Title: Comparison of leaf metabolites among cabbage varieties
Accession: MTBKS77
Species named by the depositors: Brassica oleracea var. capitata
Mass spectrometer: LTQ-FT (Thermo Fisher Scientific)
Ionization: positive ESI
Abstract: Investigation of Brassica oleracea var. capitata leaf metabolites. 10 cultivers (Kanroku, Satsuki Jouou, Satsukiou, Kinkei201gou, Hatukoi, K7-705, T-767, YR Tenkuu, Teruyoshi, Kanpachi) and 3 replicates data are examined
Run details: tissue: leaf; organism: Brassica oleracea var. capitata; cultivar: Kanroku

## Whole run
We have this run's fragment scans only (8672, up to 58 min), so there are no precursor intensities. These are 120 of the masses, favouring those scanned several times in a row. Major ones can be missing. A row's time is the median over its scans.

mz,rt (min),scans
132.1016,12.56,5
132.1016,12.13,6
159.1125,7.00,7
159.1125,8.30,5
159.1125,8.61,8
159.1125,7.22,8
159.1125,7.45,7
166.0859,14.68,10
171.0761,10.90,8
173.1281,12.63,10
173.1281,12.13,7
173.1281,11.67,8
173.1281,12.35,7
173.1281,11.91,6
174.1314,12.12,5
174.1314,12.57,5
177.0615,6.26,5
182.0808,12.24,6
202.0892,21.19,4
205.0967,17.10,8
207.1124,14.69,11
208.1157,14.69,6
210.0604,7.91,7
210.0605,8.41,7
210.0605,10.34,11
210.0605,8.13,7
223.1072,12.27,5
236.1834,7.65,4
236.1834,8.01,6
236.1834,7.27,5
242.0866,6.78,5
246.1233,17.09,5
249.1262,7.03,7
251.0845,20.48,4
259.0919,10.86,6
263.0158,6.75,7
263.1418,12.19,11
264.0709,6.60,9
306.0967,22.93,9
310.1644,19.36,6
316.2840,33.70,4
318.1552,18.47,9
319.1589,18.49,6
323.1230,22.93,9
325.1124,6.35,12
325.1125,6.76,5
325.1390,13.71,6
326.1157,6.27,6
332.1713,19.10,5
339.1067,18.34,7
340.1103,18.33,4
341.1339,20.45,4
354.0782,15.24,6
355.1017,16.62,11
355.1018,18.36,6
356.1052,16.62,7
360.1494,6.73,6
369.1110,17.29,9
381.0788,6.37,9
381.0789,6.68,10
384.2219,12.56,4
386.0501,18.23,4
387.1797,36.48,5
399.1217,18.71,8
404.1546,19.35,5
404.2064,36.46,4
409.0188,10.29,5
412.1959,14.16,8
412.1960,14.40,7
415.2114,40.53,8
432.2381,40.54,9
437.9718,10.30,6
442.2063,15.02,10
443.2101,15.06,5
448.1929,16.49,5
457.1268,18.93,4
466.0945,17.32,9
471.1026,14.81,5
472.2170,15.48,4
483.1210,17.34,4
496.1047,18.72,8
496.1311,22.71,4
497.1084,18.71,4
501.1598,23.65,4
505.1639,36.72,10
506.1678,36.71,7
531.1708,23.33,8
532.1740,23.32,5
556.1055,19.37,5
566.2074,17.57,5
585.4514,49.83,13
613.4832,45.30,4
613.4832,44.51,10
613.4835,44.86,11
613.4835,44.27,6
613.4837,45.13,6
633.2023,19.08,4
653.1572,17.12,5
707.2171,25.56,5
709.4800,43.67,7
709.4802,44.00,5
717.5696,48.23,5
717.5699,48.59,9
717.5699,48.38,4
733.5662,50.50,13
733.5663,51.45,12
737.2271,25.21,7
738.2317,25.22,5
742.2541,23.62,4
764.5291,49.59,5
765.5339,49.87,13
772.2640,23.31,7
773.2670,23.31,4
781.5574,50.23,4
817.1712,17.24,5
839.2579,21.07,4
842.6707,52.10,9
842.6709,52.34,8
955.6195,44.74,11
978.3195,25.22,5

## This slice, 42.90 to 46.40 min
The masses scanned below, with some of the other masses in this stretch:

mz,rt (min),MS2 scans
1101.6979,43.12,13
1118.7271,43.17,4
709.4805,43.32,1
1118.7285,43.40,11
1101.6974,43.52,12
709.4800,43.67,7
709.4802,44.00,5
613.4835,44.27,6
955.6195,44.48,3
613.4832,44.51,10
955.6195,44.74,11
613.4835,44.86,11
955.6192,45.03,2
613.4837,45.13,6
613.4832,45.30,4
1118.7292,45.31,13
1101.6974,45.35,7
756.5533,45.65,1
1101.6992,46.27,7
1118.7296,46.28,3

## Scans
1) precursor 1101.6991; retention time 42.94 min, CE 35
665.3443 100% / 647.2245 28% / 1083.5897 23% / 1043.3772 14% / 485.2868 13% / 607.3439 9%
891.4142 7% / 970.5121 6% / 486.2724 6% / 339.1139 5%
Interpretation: Tentatively Aureobasidin A, CCC(C)C1NC(=O)C2CCCN2C(=O)C(Cc2ccccc2)N(C)C(=O)C(Cc2ccccc2)NC(=O)C(C(C)C)N(C)C(=O)C(C(C)CC)OC(=O)C(C(C)(C)O)N(C)C(=O)C(CC(C)C)NC(=O)C(C(C)C)N(C)C1=O or a related isomer (C60H92N8O11, [M+H]+). This scan alone may not settle the call. Confidence 0.52.

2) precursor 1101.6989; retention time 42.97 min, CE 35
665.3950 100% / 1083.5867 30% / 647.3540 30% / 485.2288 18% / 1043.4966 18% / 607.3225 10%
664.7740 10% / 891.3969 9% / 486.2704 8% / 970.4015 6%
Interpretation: Tentatively Aureobasidin A, CCC(C)C1NC(=O)C2CCCN2C(=O)C(Cc2ccccc2)N(C)C(=O)C(Cc2ccccc2)NC(=O)C(C(C)C)N(C)C(=O)C(C(C)CC)OC(=O)C(C(C)(C)O)N(C)C(=O)C(CC(C)C)NC(=O)C(C(C)C)N(C)C1=O or a related isomer (C60H92N8O11, [M+H]+). Confidence 0.56. Likely class: Peptidomimetics.

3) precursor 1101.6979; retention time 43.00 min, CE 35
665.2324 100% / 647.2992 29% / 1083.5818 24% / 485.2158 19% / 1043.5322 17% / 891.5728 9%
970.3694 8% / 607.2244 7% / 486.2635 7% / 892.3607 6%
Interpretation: Tentatively Aureobasidin A, CCC(C)C1NC(=O)C2CCCN2C(=O)C(Cc2ccccc2)N(C)C(=O)C(Cc2ccccc2)NC(=O)C(C(C)C)N(C)C(=O)C(C(C)CC)OC(=O)C(C(C)(C)O)N(C)C(=O)C(CC(C)C)NC(=O)C(C(C)C)N(C)C1=O or a related isomer (C60H92N8O11, [M+H]+). This scan alone may not settle the call. Confidence 0.52.
Fragment ions: 665.2324 C30H33N8O10+

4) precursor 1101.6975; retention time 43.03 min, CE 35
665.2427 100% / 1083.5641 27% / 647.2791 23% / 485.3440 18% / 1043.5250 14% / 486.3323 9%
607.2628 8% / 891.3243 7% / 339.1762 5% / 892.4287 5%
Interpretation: Tentatively Aureobasidin A, CCC(C)C1NC(=O)C2CCCN2C(=O)C(Cc2ccccc2)N(C)C(=O)C(Cc2ccccc2)NC(=O)C(C(C)C)N(C)C(=O)C(C(C)CC)OC(=O)C(C(C)(C)O)N(C)C(=O)C(CC(C)C)NC(=O)C(C(C)C)N(C)C1=O or a related isomer (C60H92N8O11, [M+H]+). Confidence 0.56.
Fragment ions: 665.2427 C33H37N4O11+

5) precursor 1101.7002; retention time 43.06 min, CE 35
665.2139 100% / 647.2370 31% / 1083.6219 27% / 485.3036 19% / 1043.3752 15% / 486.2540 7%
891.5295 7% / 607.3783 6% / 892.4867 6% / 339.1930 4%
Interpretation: Tentatively Aureobasidin A, CCC(C)C1NC(=O)C2CCCN2C(=O)C(Cc2ccccc2)N(C)C(=O)C(Cc2ccccc2)NC(=O)C(C(C)C)N(C)C(=O)C(C(C)CC)OC(=O)C(C(C)(C)O)N(C)C(=O)C(CC(C)C)NC(=O)C(C(C)C)N(C)C1=O or a related isomer (C60H92N8O11, [M+H]+). This scan alone may not settle the call. Confidence 0.52.
Fragment ions: 892.4867 C46H66N7O11+; 665.2139 C31H33N6O11+

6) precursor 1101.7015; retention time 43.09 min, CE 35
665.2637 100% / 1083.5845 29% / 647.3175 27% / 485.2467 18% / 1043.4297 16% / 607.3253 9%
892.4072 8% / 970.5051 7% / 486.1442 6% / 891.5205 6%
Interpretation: Tentatively Aureobasidin A, CCC(C)C1NC(=O)C2CCCN2C(=O)C(Cc2ccccc2)N(C)C(=O)C(Cc2ccccc2)NC(=O)C(C(C)C)N(C)C(=O)C(C(C)CC)OC(=O)C(C(C)(C)O)N(C)C(=O)C(CC(C)C)NC(=O)C(C(C)C)N(C)C1=O or a related isomer (C60H92N8O11, [M+H]+). This scan alone may not settle the call. Confidence 0.52.
Fragment ions: 891.5205 C48H71N6O10+; 665.2637 C31H37N8O9+

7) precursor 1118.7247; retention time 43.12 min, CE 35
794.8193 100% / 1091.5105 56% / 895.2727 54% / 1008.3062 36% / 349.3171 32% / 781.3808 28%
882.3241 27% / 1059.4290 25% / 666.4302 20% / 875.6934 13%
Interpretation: Ion formula probably C60H96N9O11+. This ion alone may not settle the call. Much of the strong signal is not assigned to this ion.

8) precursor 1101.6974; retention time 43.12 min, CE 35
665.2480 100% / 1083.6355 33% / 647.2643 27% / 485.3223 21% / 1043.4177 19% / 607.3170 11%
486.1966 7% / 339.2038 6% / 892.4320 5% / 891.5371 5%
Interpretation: Tentatively Aureobasidin A, CCC(C)C1NC(=O)C2CCCN2C(=O)C(Cc2ccccc2)N(C)C(=O)C(Cc2ccccc2)NC(=O)C(C(C)C)N(C)C(=O)C(C(C)CC)OC(=O)C(C(C)(C)O)N(C)C(=O)C(CC(C)C)NC(=O)C(C(C)C)N(C)C1=O or a related isomer (C60H92N8O11, [M+H]+). This scan alone may not settle the call. Confidence 0.52.
Fragment ions: 665.2480 C33H37N4O11+

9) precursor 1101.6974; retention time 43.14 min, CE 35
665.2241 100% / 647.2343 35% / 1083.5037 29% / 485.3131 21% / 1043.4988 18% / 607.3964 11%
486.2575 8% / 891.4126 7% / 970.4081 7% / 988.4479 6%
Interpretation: Tentatively Aureobasidin A, CCC(C)C1NC(=O)C2CCCN2C(=O)C(Cc2ccccc2)N(C)C(=O)C(Cc2ccccc2)NC(=O)C(C(C)C)N(C)C(=O)C(C(C)CC)OC(=O)C(C(C)(C)O)N(C)C(=O)C(CC(C)C)NC(=O)C(C(C)C)N(C)C1=O or a related isomer (C60H92N8O11, [M+H]+). This scan alone may not settle the call. Confidence 0.52.
Fragment ions: 665.2241 C31H33N6O11+; 647.2343 C33H35N4O10+

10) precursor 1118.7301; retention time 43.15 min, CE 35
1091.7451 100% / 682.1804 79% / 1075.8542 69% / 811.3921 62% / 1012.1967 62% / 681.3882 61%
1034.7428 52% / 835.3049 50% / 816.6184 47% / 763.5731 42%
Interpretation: Ion formula probably C60H96N9O11+. This ion alone may not settle the call. Much of the strong signal is not assigned to this ion.

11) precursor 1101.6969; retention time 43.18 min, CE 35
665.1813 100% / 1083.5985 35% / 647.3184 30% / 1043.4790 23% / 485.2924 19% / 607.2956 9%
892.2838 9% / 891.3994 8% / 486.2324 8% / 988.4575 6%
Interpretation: Ion formula probably C60H93N8O11+. This scan alone may not settle the call. Much of the strong signal is not assigned to this ion.

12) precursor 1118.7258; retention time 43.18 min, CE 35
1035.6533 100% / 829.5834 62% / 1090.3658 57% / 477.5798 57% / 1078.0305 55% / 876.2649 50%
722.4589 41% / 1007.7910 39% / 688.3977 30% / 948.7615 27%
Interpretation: Ion formula probably C60H96N9O11+. This ion alone may not settle the call. Much of the strong signal is not assigned to this ion.

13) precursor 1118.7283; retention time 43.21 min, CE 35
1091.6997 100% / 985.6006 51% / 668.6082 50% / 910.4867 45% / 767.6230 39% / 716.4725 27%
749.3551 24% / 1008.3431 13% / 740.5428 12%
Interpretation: Ion formula probably C60H96N9O11+. This ion alone may not settle the call. Confidence 0.76.
Fragment ions: 985.6006 C55H81N6O10+

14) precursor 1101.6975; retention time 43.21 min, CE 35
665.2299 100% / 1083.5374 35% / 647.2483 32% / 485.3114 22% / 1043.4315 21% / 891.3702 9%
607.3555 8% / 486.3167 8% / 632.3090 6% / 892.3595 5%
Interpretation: Tentatively Aureobasidin A, CCC(C)C1NC(=O)C2CCCN2C(=O)C(Cc2ccccc2)N(C)C(=O)C(Cc2ccccc2)NC(=O)C(C(C)C)N(C)C(=O)C(C(C)CC)OC(=O)C(C(C)(C)O)N(C)C(=O)C(CC(C)C)NC(=O)C(C(C)C)N(C)C1=O or a related isomer (C60H92N8O11, [M+H]+). Confidence 0.56. Likely class: Peptidomimetics.
Fragment ions: 665.2299 C30H33N8O10+

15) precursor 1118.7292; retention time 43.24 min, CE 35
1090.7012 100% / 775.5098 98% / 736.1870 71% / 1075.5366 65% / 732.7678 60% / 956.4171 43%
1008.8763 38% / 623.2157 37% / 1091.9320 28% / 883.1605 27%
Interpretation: Ion formula probably C60H96N9O11+. This ion alone may not settle the call. Much of the strong signal is not assigned to this ion.

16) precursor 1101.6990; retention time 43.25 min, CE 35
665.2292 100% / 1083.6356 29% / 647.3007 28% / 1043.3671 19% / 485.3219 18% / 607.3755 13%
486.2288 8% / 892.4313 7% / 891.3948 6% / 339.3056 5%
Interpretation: Tentatively Aureobasidin A, CCC(C)C1NC(=O)C2CCCN2C(=O)C(Cc2ccccc2)N(C)C(=O)C(Cc2ccccc2)NC(=O)C(C(C)C)N(C)C(=O)C(C(C)CC)OC(=O)C(C(C)(C)O)N(C)C(=O)C(CC(C)C)NC(=O)C(C(C)C)N(C)C1=O or a related isomer (C60H92N8O11, [M+H]+). This scan alone may not settle the call. Confidence 0.52.
Fragment ions: 665.2292 C30H33N8O10+; 339.3056 C25H39+

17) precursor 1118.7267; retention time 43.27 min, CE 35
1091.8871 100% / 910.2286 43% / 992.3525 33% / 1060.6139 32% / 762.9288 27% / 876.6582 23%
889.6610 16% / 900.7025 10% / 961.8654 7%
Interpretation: Ion formula probably C60H96N9O11+. This ion alone may not settle the call. Much of the strong signal is not assigned to this ion.

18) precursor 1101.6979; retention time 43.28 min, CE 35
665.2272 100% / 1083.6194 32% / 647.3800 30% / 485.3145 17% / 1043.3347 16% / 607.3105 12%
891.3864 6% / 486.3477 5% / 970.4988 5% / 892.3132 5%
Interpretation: Tentatively Aureobasidin A, CCC(C)C1NC(=O)C2CCCN2C(=O)C(Cc2ccccc2)N(C)C(=O)C(Cc2ccccc2)NC(=O)C(C(C)C)N(C)C(=O)C(C(C)CC)OC(=O)C(C(C)(C)O)N(C)C(=O)C(CC(C)C)NC(=O)C(C(C)C)N(C)C1=O or a related isomer (C60H92N8O11, [M+H]+). This scan alone may not settle the call. Confidence 0.52.
Fragment ions: 665.2272 C30H33N8O10+

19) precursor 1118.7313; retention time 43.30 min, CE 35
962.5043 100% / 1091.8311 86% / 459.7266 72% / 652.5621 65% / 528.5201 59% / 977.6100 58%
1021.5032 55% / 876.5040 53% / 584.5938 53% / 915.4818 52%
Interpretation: Ion formula probably C60H96N9O11+. This ion alone may not settle the call. Much of the strong signal is not assigned to this ion.

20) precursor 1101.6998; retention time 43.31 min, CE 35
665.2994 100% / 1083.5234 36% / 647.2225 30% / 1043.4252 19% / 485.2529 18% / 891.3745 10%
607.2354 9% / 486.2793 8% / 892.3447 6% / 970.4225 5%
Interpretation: Tentatively Aureobasidin A, CCC(C)C1NC(=O)C2CCCN2C(=O)C(Cc2ccccc2)N(C)C(=O)C(Cc2ccccc2)NC(=O)C(C(C)C)N(C)C(=O)C(C(C)CC)OC(=O)C(C(C)(C)O)N(C)C(=O)C(CC(C)C)NC(=O)C(C(C)C)N(C)C1=O or a related isomer (C60H92N8O11, [M+H]+). Confidence 0.52. Likely class: Peptidomimetics. This scan alone may not settle the call.

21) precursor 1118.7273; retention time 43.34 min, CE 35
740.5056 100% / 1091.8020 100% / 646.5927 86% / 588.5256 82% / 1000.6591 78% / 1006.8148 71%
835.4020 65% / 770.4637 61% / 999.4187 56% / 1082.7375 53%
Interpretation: Ion formula probably C60H96N9O11+. This ion alone may not settle the call. Confidence 0.80.
Fragment ions: 835.4020 C41H55N8O11+

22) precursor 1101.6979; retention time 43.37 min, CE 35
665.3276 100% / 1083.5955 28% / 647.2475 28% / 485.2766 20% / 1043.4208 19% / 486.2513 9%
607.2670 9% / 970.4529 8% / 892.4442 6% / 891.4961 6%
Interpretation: Tentatively Aureobasidin A, CCC(C)C1NC(=O)C2CCCN2C(=O)C(Cc2ccccc2)N(C)C(=O)C(Cc2ccccc2)NC(=O)C(C(C)C)N(C)C(=O)C(C(C)CC)OC(=O)C(C(C)(C)O)N(C)C(=O)C(CC(C)C)NC(=O)C(C(C)C)N(C)C1=O or a related isomer (C60H92N8O11, [M+H]+). Confidence 0.56.
Fragment ions: 891.4961 C46H67N8O10+

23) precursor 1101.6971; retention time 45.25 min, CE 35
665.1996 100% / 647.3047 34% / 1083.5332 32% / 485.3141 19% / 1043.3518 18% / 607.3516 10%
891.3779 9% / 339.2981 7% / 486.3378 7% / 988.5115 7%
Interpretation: Tentatively Aureobasidin A, CCC(C)C1NC(=O)C2CCCN2C(=O)C(Cc2ccccc2)N(C)C(=O)C(Cc2ccccc2)NC(=O)C(C(C)C)N(C)C(=O)C(C(C)CC)OC(=O)C(C(C)(C)O)N(C)C(=O)C(CC(C)C)NC(=O)C(C(C)C)N(C)C1=O or a related isomer (C60H92N8O11, [M+H]+). This scan alone may not settle the call. Confidence 0.52.
Fragment ions: 665.1996 C29H29N8O11+

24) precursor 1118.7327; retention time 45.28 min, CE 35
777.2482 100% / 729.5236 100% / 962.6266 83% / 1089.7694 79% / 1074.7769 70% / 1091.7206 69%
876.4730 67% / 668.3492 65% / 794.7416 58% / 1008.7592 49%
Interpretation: Ion formula probably C60H96N9O11+. This ion alone may not settle the call. Confidence 0.65.
Fragment ions: 1091.7206 C59H95N8O11+; 876.4730 C47H66N5O11+

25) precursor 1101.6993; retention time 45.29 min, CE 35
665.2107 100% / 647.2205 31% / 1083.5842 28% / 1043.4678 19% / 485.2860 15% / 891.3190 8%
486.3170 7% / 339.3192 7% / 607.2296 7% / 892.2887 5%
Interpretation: Tentatively Aureobasidin A, CCC(C)C1NC(=O)C2CCCN2C(=O)C(Cc2ccccc2)N(C)C(=O)C(Cc2ccccc2)NC(=O)C(C(C)C)N(C)C(=O)C(C(C)CC)OC(=O)C(C(C)(C)O)N(C)C(=O)C(CC(C)C)NC(=O)C(C(C)C)N(C)C1=O or a related isomer (C60H92N8O11, [M+H]+). This scan alone may not settle the call. Confidence 0.52.

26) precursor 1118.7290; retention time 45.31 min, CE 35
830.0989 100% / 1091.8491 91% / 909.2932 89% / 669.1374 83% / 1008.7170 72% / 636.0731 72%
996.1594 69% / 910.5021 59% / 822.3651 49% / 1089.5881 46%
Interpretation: Ion formula probably C60H96N9O11+. This ion alone may not settle the call. Much of the strong signal is not assigned to this ion.

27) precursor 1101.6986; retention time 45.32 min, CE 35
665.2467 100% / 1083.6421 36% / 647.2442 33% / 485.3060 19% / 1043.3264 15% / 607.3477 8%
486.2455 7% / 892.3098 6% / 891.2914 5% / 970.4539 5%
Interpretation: Tentatively Aureobasidin A, CCC(C)C1NC(=O)C2CCCN2C(=O)C(Cc2ccccc2)N(C)C(=O)C(Cc2ccccc2)NC(=O)C(C(C)C)N(C)C(=O)C(C(C)CC)OC(=O)C(C(C)(C)O)N(C)C(=O)C(CC(C)C)NC(=O)C(C(C)C)N(C)C1=O or a related isomer (C60H92N8O11, [M+H]+). Confidence 0.56.
Fragment ions: 665.2467 C33H37N4O11+

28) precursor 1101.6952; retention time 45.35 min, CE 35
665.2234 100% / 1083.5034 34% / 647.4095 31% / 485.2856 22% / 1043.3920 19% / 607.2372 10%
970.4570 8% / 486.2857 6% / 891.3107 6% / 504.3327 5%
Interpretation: Tentatively Aureobasidin A, CCC(C)C1NC(=O)C2CCCN2C(=O)C(Cc2ccccc2)N(C)C(=O)C(Cc2ccccc2)NC(=O)C(C(C)C)N(C)C(=O)C(C(C)CC)OC(=O)C(C(C)(C)O)N(C)C(=O)C(CC(C)C)NC(=O)C(C(C)C)N(C)C1=O or a related isomer (C60H92N8O11, [M+H]+). Confidence 0.56.
Fragment ions: 665.2234 C31H33N6O11+

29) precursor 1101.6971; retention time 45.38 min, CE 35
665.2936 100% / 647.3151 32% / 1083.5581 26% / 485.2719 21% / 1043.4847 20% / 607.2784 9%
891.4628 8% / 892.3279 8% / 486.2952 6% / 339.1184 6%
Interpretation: Tentatively Aureobasidin A, CCC(C)C1NC(=O)C2CCCN2C(=O)C(Cc2ccccc2)N(C)C(=O)C(Cc2ccccc2)NC(=O)C(C(C)C)N(C)C(=O)C(C(C)CC)OC(=O)C(C(C)(C)O)N(C)C(=O)C(CC(C)C)NC(=O)C(C(C)C)N(C)C1=O or a related isomer (C60H92N8O11, [M+H]+). Confidence 0.56.
Fragment ions: 891.4628 C45H63N8O11+

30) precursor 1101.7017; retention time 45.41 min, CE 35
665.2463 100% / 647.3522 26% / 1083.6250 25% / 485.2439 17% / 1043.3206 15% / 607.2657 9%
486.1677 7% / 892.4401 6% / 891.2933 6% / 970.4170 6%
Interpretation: Tentatively Aureobasidin A, CCC(C)C1NC(=O)C2CCCN2C(=O)C(Cc2ccccc2)N(C)C(=O)C(Cc2ccccc2)NC(=O)C(C(C)C)N(C)C(=O)C(C(C)CC)OC(=O)C(C(C)(C)O)N(C)C(=O)C(CC(C)C)NC(=O)C(C(C)C)N(C)C1=O or a related isomer (C60H92N8O11, [M+H]+). Confidence 0.57.
Fragment ions: 665.2463 C33H37N4O11+

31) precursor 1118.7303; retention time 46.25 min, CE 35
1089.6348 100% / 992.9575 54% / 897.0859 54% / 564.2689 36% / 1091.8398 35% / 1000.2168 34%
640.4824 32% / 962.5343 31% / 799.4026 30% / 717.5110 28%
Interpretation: Ion formula probably C60H96N9O11+. This ion alone may not settle the call. Much of the strong signal is not assigned to this ion.

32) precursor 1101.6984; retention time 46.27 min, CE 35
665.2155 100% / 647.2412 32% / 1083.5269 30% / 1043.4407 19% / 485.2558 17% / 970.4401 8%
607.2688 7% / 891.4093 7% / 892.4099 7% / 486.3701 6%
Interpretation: Tentatively Aureobasidin A, CCC(C)C1NC(=O)C2CCCN2C(=O)C(Cc2ccccc2)N(C)C(=O)C(Cc2ccccc2)NC(=O)C(C(C)C)N(C)C(=O)C(C(C)CC)OC(=O)C(C(C)(C)O)N(C)C(=O)C(CC(C)C)NC(=O)C(C(C)C)N(C)C1=O or a related isomer (C60H92N8O11, [M+H]+). This scan alone may not settle the call. Confidence 0.52.
Fragment ions: 665.2155 C31H33N6O11+

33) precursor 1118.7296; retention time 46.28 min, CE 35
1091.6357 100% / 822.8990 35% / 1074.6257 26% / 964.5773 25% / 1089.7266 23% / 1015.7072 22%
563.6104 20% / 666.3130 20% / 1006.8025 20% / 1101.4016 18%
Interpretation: Ion formula probably C60H96N9O11+. This ion alone may not settle the call. Much of the strong signal is not assigned to this ion.

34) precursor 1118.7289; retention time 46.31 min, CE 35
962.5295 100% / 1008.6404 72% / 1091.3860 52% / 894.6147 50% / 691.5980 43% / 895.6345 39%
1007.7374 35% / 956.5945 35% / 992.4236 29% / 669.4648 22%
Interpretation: Ion formula probably C60H96N9O11+. This ion alone may not settle the call. Confidence 0.74.
Fragment ions: 962.5295 C49H72N9O11+

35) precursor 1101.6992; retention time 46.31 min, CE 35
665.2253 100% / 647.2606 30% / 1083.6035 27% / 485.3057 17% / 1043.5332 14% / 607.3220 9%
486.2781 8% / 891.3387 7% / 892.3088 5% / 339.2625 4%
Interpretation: Tentatively Aureobasidin A, CCC(C)C1NC(=O)C2CCCN2C(=O)C(Cc2ccccc2)N(C)C(=O)C(Cc2ccccc2)NC(=O)C(C(C)C)N(C)C(=O)C(C(C)CC)OC(=O)C(C(C)(C)O)N(C)C(=O)C(CC(C)C)NC(=O)C(C(C)C)N(C)C1=O or a related isomer (C60H92N8O11, [M+H]+). This scan alone may not settle the call. Confidence 0.52.

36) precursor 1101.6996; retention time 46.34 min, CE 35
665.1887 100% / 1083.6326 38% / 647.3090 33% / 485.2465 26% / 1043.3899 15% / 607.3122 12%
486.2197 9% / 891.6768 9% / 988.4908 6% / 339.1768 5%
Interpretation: Tentatively Aureobasidin A, CCC(C)C1NC(=O)C2CCCN2C(=O)C(Cc2ccccc2)N(C)C(=O)C(Cc2ccccc2)NC(=O)C(C(C)C)N(C)C(=O)C(C(C)CC)OC(=O)C(C(C)(C)O)N(C)C(=O)C(CC(C)C)NC(=O)C(C(C)C)N(C)C1=O or a related isomer (C60H92N8O11, [M+H]+). This scan alone may not settle the call. Confidence 0.52.
Fragment ions: 665.1887 C29H29N8O11+

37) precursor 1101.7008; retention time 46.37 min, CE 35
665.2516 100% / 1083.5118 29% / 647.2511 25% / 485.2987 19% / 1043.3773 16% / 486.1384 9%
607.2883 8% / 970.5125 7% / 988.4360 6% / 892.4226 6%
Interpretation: Tentatively Aureobasidin A, CCC(C)C1NC(=O)C2CCCN2C(=O)C(Cc2ccccc2)N(C)C(=O)C(Cc2ccccc2)NC(=O)C(C(C)C)N(C)C(=O)C(C(C)CC)OC(=O)C(C(C)(C)O)N(C)C(=O)C(CC(C)C)NC(=O)C(C(C)C)N(C)C1=O or a related isomer (C60H92N8O11, [M+H]+). This scan alone may not settle the call. Confidence 0.52.

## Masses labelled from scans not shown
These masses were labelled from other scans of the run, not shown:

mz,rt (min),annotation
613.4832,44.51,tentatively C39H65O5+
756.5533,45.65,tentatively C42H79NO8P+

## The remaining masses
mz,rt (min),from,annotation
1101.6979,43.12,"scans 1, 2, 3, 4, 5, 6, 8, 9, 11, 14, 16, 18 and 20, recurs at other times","tentatively Aureobasidin A or an isomer, C60H92N8O11 [M+H]+ (perhaps background, or a peak's tail)"
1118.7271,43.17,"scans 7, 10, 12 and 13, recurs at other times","tentatively C60H96N9O11+ (the spectrum may be mixed) (perhaps background, or a peak's tail)"
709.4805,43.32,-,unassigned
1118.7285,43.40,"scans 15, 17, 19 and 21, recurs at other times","tentatively C60H96N9O11+ (the spectrum may be mixed) (perhaps background, or a peak's tail)"
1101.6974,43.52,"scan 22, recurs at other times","tentatively Aureobasidin A or an isomer, C60H92N8O11 [M+H]+ (perhaps background, or a peak's tail)"
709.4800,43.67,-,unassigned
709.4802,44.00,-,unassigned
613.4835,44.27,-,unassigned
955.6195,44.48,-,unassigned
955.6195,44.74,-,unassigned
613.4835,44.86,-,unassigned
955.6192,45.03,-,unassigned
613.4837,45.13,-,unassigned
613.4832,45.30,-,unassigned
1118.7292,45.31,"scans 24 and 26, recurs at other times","tentatively C60H96N9O11+ (perhaps background, or a peak's tail)"
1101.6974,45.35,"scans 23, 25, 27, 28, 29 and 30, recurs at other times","tentatively Aureobasidin A or an isomer, C60H92N8O11 [M+H]+ (perhaps background, or a peak's tail)"
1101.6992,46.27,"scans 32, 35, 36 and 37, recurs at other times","tentatively Aureobasidin A or an isomer, C60H92N8O11 [M+H]+ (perhaps background, or a peak's tail)"
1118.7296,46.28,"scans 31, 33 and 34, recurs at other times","tentatively C60H96N9O11+ (the spectrum may be mixed) (perhaps background, or a peak's tail)"